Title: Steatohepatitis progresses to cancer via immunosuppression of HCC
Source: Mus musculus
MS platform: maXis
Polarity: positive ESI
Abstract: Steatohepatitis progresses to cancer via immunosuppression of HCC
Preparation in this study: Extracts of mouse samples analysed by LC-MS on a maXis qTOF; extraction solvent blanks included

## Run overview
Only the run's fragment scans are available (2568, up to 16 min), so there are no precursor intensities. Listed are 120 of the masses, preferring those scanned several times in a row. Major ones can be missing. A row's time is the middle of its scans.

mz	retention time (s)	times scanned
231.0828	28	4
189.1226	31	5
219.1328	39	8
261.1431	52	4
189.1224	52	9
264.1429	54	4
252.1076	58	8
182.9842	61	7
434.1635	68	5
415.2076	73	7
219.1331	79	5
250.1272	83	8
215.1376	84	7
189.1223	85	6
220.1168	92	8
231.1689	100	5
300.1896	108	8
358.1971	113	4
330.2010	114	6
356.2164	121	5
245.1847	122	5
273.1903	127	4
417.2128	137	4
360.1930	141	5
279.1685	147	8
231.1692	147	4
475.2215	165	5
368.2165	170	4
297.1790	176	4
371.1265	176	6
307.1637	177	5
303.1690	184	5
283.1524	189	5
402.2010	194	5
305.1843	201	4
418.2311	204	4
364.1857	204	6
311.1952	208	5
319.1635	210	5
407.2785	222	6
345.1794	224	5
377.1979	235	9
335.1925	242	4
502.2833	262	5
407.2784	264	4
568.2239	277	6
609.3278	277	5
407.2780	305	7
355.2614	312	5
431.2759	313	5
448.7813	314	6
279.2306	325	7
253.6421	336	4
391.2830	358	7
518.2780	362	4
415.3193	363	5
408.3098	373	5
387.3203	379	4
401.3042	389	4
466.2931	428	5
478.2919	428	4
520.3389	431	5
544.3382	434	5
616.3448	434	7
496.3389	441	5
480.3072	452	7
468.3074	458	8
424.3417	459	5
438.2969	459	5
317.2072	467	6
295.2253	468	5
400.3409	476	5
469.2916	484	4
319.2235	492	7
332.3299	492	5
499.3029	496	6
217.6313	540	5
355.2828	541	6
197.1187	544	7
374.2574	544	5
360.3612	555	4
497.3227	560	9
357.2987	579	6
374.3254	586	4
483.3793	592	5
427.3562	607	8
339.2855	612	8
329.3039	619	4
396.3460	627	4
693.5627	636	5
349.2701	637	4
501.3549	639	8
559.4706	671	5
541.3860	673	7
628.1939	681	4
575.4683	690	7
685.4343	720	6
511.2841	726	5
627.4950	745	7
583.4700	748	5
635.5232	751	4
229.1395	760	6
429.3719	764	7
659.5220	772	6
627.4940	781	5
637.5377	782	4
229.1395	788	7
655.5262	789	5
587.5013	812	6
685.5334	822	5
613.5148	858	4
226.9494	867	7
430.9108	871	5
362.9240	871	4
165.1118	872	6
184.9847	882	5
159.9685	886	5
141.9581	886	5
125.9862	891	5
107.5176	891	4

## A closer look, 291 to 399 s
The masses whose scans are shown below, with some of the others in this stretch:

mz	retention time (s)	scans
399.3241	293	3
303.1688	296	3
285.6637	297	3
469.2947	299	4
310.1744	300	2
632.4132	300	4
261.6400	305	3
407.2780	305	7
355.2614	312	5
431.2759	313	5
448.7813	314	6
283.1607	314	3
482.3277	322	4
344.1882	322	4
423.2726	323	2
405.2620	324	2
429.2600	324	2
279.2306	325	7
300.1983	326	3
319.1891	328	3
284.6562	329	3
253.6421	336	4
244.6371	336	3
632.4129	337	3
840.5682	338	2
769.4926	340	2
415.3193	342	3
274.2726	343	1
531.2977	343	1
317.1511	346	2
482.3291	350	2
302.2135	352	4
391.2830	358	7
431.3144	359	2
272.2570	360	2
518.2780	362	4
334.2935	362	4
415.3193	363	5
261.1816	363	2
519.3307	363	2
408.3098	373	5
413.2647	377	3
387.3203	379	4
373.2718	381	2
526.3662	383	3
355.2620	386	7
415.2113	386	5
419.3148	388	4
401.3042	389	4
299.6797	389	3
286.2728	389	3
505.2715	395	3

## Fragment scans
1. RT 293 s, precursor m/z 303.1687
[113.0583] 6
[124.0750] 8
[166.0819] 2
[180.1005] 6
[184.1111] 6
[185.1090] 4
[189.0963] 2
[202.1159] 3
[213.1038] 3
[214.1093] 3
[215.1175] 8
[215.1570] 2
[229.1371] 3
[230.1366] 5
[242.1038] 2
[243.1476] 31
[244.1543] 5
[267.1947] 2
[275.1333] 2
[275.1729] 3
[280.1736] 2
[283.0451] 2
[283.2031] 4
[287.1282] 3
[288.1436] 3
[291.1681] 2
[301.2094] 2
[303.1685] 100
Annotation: Likely formula C17H22N2O3 ([M+H]+, ion C17H23N2O3+).
Annotated peaks: 303.1685 C17H23N2O3+ (precursor); 275.1729 C16H23N2O2+ (CO lost); 244.1543 C15H20N2O+•; 243.1476 C15H19N2O+ (C2H4O2 lost); 215.1175 C13H15N2O+ (C4H8O2 lost); 184.1111 C13H14N+; 180.1005 C10H14NO2+; 124.0750 C7H10NO+; 113.0583 C6H9O2+

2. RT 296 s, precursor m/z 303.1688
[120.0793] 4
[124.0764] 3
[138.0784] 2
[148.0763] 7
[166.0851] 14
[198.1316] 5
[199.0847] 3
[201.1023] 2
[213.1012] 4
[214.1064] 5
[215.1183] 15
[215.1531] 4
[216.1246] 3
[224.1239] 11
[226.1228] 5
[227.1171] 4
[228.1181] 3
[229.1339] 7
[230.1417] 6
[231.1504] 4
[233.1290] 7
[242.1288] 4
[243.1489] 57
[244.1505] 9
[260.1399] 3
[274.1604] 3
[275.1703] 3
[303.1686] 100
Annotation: [M+H]+ of C17H22N2O3; a weak lead is CCC1=C(C)C(=O)NC1=Cc1[nH]c(C)c(CCC(=O)O)c1C or something close to it.
Candidates for C17H22N2O3 [M+H]+, with the chance of each: CCC1=C(C)C(=O)NC1=Cc1[nH]c(C)c(CCC(=O)O)c1C 20%; CCC1=C(CC)C(=Cc2[nH]cc(CCC(=O)O)c2C)NC1=O 4%; CCC1=C(C)C(=O)NC1=Cc1cc(C)c(CCCC(=O)O)[nH]1 3%; none of these 73%
Annotated peaks: 303.1686 C17H23N2O3+ (precursor); 243.1489 C15H19N2O+ (C2H4O2 lost); 233.1290 C13H17N2O2+ (C4H6O lost); 230.1417 C14H18N2O+•; 229.1339 C14H17N2O+ (C3H6O2 lost); 227.1171 C14H15N2O+ (C3H8O2 lost); 226.1228 C15H16NO+ (C2H7NO2 lost); 215.1531 C14H19N2+ (C3H4O3 lost); 215.1183 C13H15N2O+ (C4H8O2 lost); 213.1012 C13H13N2O+ (C4H10O2 lost); 199.0847 C12H11N2O+; 166.0851 C9H12NO2+; 148.0763 C9H10NO+; 124.0764 C7H10NO+; 120.0793 C8H10N+

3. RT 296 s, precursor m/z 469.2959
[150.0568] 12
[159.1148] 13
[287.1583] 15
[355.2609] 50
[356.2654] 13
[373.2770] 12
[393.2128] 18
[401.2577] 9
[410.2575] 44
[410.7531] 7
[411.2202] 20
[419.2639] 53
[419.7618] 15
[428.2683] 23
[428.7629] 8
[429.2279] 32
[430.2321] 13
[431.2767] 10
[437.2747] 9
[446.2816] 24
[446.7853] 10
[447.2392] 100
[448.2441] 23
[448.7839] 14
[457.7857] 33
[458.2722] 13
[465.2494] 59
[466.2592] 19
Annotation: Unassigned.

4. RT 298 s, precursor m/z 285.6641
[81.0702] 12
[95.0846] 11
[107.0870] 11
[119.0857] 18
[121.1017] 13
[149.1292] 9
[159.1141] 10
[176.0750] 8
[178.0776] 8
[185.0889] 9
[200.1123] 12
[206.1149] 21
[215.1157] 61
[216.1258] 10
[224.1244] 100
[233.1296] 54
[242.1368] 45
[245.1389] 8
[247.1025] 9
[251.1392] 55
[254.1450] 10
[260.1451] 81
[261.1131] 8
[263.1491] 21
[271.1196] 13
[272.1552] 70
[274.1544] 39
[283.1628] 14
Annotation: Small ions: 81.0702 C6H9+.

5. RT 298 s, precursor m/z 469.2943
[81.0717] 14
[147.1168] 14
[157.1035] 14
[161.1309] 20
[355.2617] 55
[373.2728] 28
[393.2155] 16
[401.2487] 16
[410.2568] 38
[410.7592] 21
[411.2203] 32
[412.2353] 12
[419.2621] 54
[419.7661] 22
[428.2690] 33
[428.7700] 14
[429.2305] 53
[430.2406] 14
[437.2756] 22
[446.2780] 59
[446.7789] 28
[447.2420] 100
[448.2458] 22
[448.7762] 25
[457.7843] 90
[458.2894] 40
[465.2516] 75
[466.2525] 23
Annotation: Small ions: 147.1168 C11H15+.

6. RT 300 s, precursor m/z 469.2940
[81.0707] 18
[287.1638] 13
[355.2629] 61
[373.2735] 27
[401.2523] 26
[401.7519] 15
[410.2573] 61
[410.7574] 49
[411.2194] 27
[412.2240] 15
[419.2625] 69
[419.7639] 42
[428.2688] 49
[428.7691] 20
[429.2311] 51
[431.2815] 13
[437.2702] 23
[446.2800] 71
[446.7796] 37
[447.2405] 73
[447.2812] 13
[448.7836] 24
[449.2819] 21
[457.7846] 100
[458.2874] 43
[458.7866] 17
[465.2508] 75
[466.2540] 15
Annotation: Mass differences fit CH4O to 437.2702. Small ions: 81.0707 C6H9+.

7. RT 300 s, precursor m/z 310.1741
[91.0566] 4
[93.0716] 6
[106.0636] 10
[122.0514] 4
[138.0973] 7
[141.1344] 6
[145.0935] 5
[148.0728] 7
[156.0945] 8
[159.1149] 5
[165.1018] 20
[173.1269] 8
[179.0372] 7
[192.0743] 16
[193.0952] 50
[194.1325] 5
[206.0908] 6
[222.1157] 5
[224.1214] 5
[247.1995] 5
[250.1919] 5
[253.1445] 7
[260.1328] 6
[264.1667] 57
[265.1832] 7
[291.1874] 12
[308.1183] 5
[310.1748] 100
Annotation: Ion formula probably C15H24N3O4+. This scan alone may not settle the call.

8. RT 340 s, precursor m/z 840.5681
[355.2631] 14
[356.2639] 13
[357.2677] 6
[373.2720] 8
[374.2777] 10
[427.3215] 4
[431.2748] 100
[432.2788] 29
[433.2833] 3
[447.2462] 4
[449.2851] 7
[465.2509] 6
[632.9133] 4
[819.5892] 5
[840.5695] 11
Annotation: The ion is C48H80NaO10+. The selected precursor is its M+1 isotope peak.

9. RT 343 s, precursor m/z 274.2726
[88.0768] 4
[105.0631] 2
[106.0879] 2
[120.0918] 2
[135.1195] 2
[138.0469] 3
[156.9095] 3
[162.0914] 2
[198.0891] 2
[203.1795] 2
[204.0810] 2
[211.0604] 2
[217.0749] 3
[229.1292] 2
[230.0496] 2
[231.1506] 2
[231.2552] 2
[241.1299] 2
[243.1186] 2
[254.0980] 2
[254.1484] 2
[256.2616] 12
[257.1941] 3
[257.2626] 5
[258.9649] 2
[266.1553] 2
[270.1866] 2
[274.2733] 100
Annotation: The ion is C16H36NO2+.

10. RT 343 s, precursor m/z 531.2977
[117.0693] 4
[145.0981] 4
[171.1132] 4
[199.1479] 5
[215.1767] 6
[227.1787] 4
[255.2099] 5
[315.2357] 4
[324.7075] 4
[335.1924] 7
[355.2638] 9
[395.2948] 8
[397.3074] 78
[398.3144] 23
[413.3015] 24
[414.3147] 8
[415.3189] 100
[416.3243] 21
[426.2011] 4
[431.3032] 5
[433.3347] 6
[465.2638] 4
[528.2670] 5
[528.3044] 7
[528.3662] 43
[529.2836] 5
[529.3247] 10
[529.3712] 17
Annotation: Ion formula probably C27H47O8S+. This scan alone may not settle the call. Some main peaks are unassigned, so the spectrum may be mixed.

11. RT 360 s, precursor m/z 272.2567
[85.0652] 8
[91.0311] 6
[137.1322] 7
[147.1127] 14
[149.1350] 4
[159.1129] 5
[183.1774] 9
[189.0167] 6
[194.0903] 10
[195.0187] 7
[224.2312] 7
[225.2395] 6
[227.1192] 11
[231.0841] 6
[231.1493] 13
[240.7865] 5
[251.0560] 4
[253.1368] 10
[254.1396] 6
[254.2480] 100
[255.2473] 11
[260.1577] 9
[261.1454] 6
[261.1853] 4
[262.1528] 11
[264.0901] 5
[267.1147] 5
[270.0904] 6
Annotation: The ion is C16H34NO2+.
Annotated peaks: 254.2480 C16H32NO+ (H2O lost); 137.1322 C10H17+; 85.0652 C5H9O+

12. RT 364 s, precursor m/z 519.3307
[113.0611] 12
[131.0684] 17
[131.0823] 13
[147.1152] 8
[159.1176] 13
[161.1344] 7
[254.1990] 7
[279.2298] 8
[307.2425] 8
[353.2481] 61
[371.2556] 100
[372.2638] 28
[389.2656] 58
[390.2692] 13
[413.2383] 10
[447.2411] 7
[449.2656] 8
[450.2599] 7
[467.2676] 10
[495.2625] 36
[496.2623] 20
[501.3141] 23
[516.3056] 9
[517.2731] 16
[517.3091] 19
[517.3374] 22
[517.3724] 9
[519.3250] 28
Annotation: The ion is C30H47O7+.
Annotated peaks: 519.3250 C30H47O7+ (precursor); 449.2656 C29H37O4+; 389.2656 C24H37O4+; 372.2638 C24H36O3+•; 371.2556 C24H35O3+; 353.2481 C24H33O2+; 307.2425 C23H31+; 279.2298 C18H31O2+; 147.1152 C11H15+

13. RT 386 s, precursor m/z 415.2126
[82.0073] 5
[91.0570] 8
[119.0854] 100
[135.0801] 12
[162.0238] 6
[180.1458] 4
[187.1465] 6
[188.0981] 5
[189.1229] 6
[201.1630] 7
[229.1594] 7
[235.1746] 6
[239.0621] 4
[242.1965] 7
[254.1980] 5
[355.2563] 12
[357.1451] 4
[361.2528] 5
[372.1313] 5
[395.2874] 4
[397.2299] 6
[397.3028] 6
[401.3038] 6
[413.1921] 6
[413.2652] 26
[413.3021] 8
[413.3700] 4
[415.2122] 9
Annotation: Likely formula C24H30O6 ([M+H]+, ion C24H31O6+). This scan alone may not settle the call.
Annotated peaks: 415.2122 C24H31O6+ (precursor); 229.1594 C16H21O+; 201.1630 C15H21+; 187.1465 C14H19+; 135.0801 C9H11O+; 119.0854 C9H11+

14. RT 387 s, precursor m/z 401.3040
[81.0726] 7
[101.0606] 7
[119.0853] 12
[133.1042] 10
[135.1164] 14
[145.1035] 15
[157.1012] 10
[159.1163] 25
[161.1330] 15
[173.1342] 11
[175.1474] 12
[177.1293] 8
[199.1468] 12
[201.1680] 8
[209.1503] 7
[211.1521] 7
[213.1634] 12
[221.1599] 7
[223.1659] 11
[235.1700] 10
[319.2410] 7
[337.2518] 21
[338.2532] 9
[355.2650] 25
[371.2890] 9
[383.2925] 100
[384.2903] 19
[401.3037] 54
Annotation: [M+H-2H2O]+ of C26H44O5; a weak lead is CCOC(=O)CCC(C)C1CCC2C3C(O)C(O)C4CC(O)CCC4(C)C3CCC12C or something close to it. Likely class: Steroids and steroid derivatives.
Candidates for C26H44O5 [M+H-2H2O]+, with the chance of each: CCOC(=O)CCC(C)C1CCC2C3C(O)C(O)C4CC(O)CCC4(C)C3CCC12C 40%; none of these 60%
Annotated peaks: 401.3037 C26H41O3+ (precursor); 383.2925 C26H39O2+ (H2O lost); 337.2518 C24H33O+; 319.2410 C24H31+; 235.1700 C15H23O2+; 213.1634 C16H21+; 199.1468 C15H19+; 175.1474 C13H19+; 161.1330 C12H17+; 159.1163 C12H15+; 157.1012 C12H13+; 135.1164 C10H15+; 119.0853 C9H11+; 101.0606 C5H9O2+

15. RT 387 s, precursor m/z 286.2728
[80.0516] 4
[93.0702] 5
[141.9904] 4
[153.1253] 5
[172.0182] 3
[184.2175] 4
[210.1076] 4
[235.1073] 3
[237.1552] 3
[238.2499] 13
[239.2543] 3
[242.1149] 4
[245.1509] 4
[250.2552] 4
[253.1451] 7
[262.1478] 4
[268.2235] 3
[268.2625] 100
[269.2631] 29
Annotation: Likely formula C17H35NO2 ([M+H]+, ion C17H36NO2+). This scan alone may not settle the call.
Annotated peaks: 268.2625 C17H34NO+ (H2O lost); 93.0702 C7H9+

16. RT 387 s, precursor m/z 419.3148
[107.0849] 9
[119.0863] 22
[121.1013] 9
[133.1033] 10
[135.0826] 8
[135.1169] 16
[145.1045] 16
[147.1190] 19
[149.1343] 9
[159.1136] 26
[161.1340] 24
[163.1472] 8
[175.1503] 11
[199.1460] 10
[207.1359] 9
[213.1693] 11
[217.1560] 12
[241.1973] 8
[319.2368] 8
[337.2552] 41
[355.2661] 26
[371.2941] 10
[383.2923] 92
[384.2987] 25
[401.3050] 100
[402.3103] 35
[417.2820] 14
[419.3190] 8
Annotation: Elutes with scan 14, and the two masses fit one molecule, C26H44O5, as [M+H-2H2O]+ there and [M+H-H2O]+ here. The ion is then C26H43O4+.
Annotated peaks: 419.3190 C26H43O4+ (precursor); 401.3050 C26H41O3+ (H2O lost); 384.2987 C26H40O2+•; 383.2923 C26H39O2+ (2 H2O lost); 371.2941 C25H39O2+ (CH4O2 lost); 207.1359 C13H19O2+; 199.1460 C15H19+; 163.1472 C12H19+; 135.1169 C10H15+; 121.1013 C9H13+; 119.0863 C9H11+; 107.0849 C8H11+

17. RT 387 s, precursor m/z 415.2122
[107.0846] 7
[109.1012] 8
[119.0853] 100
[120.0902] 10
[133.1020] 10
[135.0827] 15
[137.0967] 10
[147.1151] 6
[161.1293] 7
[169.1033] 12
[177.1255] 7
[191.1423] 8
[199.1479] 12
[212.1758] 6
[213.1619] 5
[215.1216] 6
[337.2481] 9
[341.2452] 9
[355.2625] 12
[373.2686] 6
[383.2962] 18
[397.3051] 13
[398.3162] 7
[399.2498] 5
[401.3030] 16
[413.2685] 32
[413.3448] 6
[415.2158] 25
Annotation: The ion is C24H31O6+. This scan alone may not settle the call.

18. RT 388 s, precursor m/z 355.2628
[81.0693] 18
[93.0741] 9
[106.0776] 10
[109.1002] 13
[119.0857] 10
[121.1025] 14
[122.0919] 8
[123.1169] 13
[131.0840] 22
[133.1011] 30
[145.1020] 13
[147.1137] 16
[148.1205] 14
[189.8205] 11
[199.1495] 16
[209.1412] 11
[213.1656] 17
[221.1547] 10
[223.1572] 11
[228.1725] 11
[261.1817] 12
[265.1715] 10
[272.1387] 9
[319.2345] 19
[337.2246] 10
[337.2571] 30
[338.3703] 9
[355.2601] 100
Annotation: Ion formula probably C24H35O2+.

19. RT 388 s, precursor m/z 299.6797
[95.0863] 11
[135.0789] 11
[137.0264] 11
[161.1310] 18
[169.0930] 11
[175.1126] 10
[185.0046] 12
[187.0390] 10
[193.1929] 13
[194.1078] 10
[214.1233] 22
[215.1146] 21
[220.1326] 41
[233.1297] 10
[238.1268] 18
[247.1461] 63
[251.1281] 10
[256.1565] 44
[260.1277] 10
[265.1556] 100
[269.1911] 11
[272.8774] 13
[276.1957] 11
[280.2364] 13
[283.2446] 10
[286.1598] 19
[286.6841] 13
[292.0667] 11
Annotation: Small ions: 95.0863 C7H11+.

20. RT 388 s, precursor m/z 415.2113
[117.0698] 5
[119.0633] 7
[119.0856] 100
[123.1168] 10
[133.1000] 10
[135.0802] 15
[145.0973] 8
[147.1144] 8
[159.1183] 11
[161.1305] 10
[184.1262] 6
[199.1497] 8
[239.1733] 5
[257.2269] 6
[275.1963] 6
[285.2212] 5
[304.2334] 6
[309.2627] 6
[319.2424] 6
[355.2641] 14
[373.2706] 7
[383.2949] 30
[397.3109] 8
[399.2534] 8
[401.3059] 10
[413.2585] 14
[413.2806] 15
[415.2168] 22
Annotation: Likely formula C24H30O6 ([M+H]+, ion C24H31O6+).
Annotated peaks: 285.2212 C20H29O+; 135.0802 C9H11O+; 133.1000 C10H13+; 123.1168 C9H15+; 119.0856 C9H11+; 117.0698 C9H9+

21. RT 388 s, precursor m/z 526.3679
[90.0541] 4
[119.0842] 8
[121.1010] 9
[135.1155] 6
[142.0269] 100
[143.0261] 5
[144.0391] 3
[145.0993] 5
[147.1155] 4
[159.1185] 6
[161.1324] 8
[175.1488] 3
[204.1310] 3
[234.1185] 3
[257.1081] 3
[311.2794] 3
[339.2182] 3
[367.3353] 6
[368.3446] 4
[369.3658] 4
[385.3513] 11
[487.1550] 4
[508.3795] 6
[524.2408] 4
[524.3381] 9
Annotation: Ion formula probably C29H53NO5P+. This scan alone may not settle the call.
Candidates for C29H49O5P [M+NH4]+, with the chance of each: COP(=O)(O)C(=O)OC1CCC2(C)C(=CCC3C2CCC2(C)C(C(C)CCCC(C)C)CCC32)C1 11%; none of these 89%
Annotated peaks: 367.3353 C27H43+; 161.1324 C12H17+; 147.1155 C11H15+; 142.0269 C2H9NO4P+; 135.1155 C10H15+; 121.1010 C9H13+; 119.0842 C9H11+; 90.0541 C3H8NO2+

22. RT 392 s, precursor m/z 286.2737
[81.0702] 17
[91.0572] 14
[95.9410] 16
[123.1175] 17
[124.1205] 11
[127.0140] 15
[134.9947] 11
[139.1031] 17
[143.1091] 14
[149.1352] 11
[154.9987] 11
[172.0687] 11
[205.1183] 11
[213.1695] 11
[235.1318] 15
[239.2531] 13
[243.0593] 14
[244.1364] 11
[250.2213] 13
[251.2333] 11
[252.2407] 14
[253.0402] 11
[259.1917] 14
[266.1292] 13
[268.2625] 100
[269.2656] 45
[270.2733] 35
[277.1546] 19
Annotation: The ion is C17H36NO2+. Some main peaks are unassigned, so the spectrum may be mixed.

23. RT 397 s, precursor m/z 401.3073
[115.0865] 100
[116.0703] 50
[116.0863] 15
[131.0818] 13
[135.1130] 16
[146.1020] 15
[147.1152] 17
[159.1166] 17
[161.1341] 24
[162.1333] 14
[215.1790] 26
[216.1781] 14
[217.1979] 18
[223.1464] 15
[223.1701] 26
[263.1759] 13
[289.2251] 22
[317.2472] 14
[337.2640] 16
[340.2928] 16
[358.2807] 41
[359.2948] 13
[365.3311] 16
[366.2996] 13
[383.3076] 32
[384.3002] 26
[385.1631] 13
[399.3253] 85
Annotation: Mass differences fit HCl to 365.3311. Small ions: 159.1166 C12H15+, 116.0703 C5H10NO2+, 115.0865 C5H11N2O+.

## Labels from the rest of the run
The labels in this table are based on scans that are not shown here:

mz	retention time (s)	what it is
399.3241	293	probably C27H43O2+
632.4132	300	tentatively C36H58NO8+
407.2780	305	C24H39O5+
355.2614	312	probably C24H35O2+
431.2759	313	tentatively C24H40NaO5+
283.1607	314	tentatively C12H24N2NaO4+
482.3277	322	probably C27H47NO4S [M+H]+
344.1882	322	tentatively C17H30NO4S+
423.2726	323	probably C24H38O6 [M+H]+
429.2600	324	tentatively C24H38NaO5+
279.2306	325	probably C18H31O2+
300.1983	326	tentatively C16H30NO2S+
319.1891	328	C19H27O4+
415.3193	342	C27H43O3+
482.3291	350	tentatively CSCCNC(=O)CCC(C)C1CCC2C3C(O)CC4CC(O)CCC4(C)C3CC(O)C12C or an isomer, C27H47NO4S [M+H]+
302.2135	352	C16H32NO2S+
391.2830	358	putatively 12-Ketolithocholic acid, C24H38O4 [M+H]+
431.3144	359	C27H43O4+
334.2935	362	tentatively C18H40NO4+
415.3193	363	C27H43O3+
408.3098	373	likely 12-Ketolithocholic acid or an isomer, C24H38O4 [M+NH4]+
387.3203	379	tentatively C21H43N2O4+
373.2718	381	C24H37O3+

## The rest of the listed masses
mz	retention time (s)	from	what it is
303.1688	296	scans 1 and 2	tentatively CCC1=C(C)C(=O)NC1=Cc1[nH]c(C)c(CCC(=O)O)c1C or an isomer, C17H22N2O3 [M+H]+
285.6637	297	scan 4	no label
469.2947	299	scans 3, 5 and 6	no label
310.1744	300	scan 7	tentatively C15H24N3O4+
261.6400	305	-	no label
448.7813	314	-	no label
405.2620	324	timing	probably [M+H-H2O]+ of the molecule that gives 423.2726 (C24H38O6)
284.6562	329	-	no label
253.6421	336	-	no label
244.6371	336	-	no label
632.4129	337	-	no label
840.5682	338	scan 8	perhaps an isotope peak of C48H80NaO10+
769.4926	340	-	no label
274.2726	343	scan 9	probably C16H36NO2+
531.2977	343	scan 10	tentatively C27H47O8S+ (the spectrum may be mixed)
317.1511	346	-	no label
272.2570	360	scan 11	C16H34NO2+
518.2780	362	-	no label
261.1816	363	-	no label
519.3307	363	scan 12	C30H47O7+
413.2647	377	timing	probably [M+Na]+ of the molecule that gives 408.3098 (likely 12-Ketolithocholic acid or an isomer)
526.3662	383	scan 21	tentatively C29H53NO5P+
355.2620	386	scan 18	tentatively C24H35O2+
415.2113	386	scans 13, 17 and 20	probably C24H30O6 [M+H]+
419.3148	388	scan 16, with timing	probably [M+H-H2O]+ of the molecule that gives 401.3042 (C26H44O5)
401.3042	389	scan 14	tentatively CCOC(=O)CCC(C)C1CCC2C3C(O)C(O)C4CC(O)CCC4(C)C3CCC12C or an isomer, C26H44O5 [M+H-2H2O]+
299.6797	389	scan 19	no label
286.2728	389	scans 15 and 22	probably C17H35NO2 [M+H]+
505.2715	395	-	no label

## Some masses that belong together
- At 323 s, 2 masses probably come from one molecule, C24H38O6: 423.2726 [M+H]+ and 405.2620 [M+H-H2O]+.
- At 373 s, 2 masses probably come from one molecule, likely 12-Ketolithocholic acid or an isomer (C24H38O4): 408.3098 [M+NH4]+ and 413.2647 [M+Na]+.
- At 389 s, 2 masses probably come from one molecule, tentatively CCOC(=O)CCC(C)C1CCC2C3C(O)C(O)C4CC(O)CCC4(C)C3CCC12C or an isomer (C26H44O5): 401.3042 [M+H-2H2O]+ and 419.3148 [M+H-H2O]+.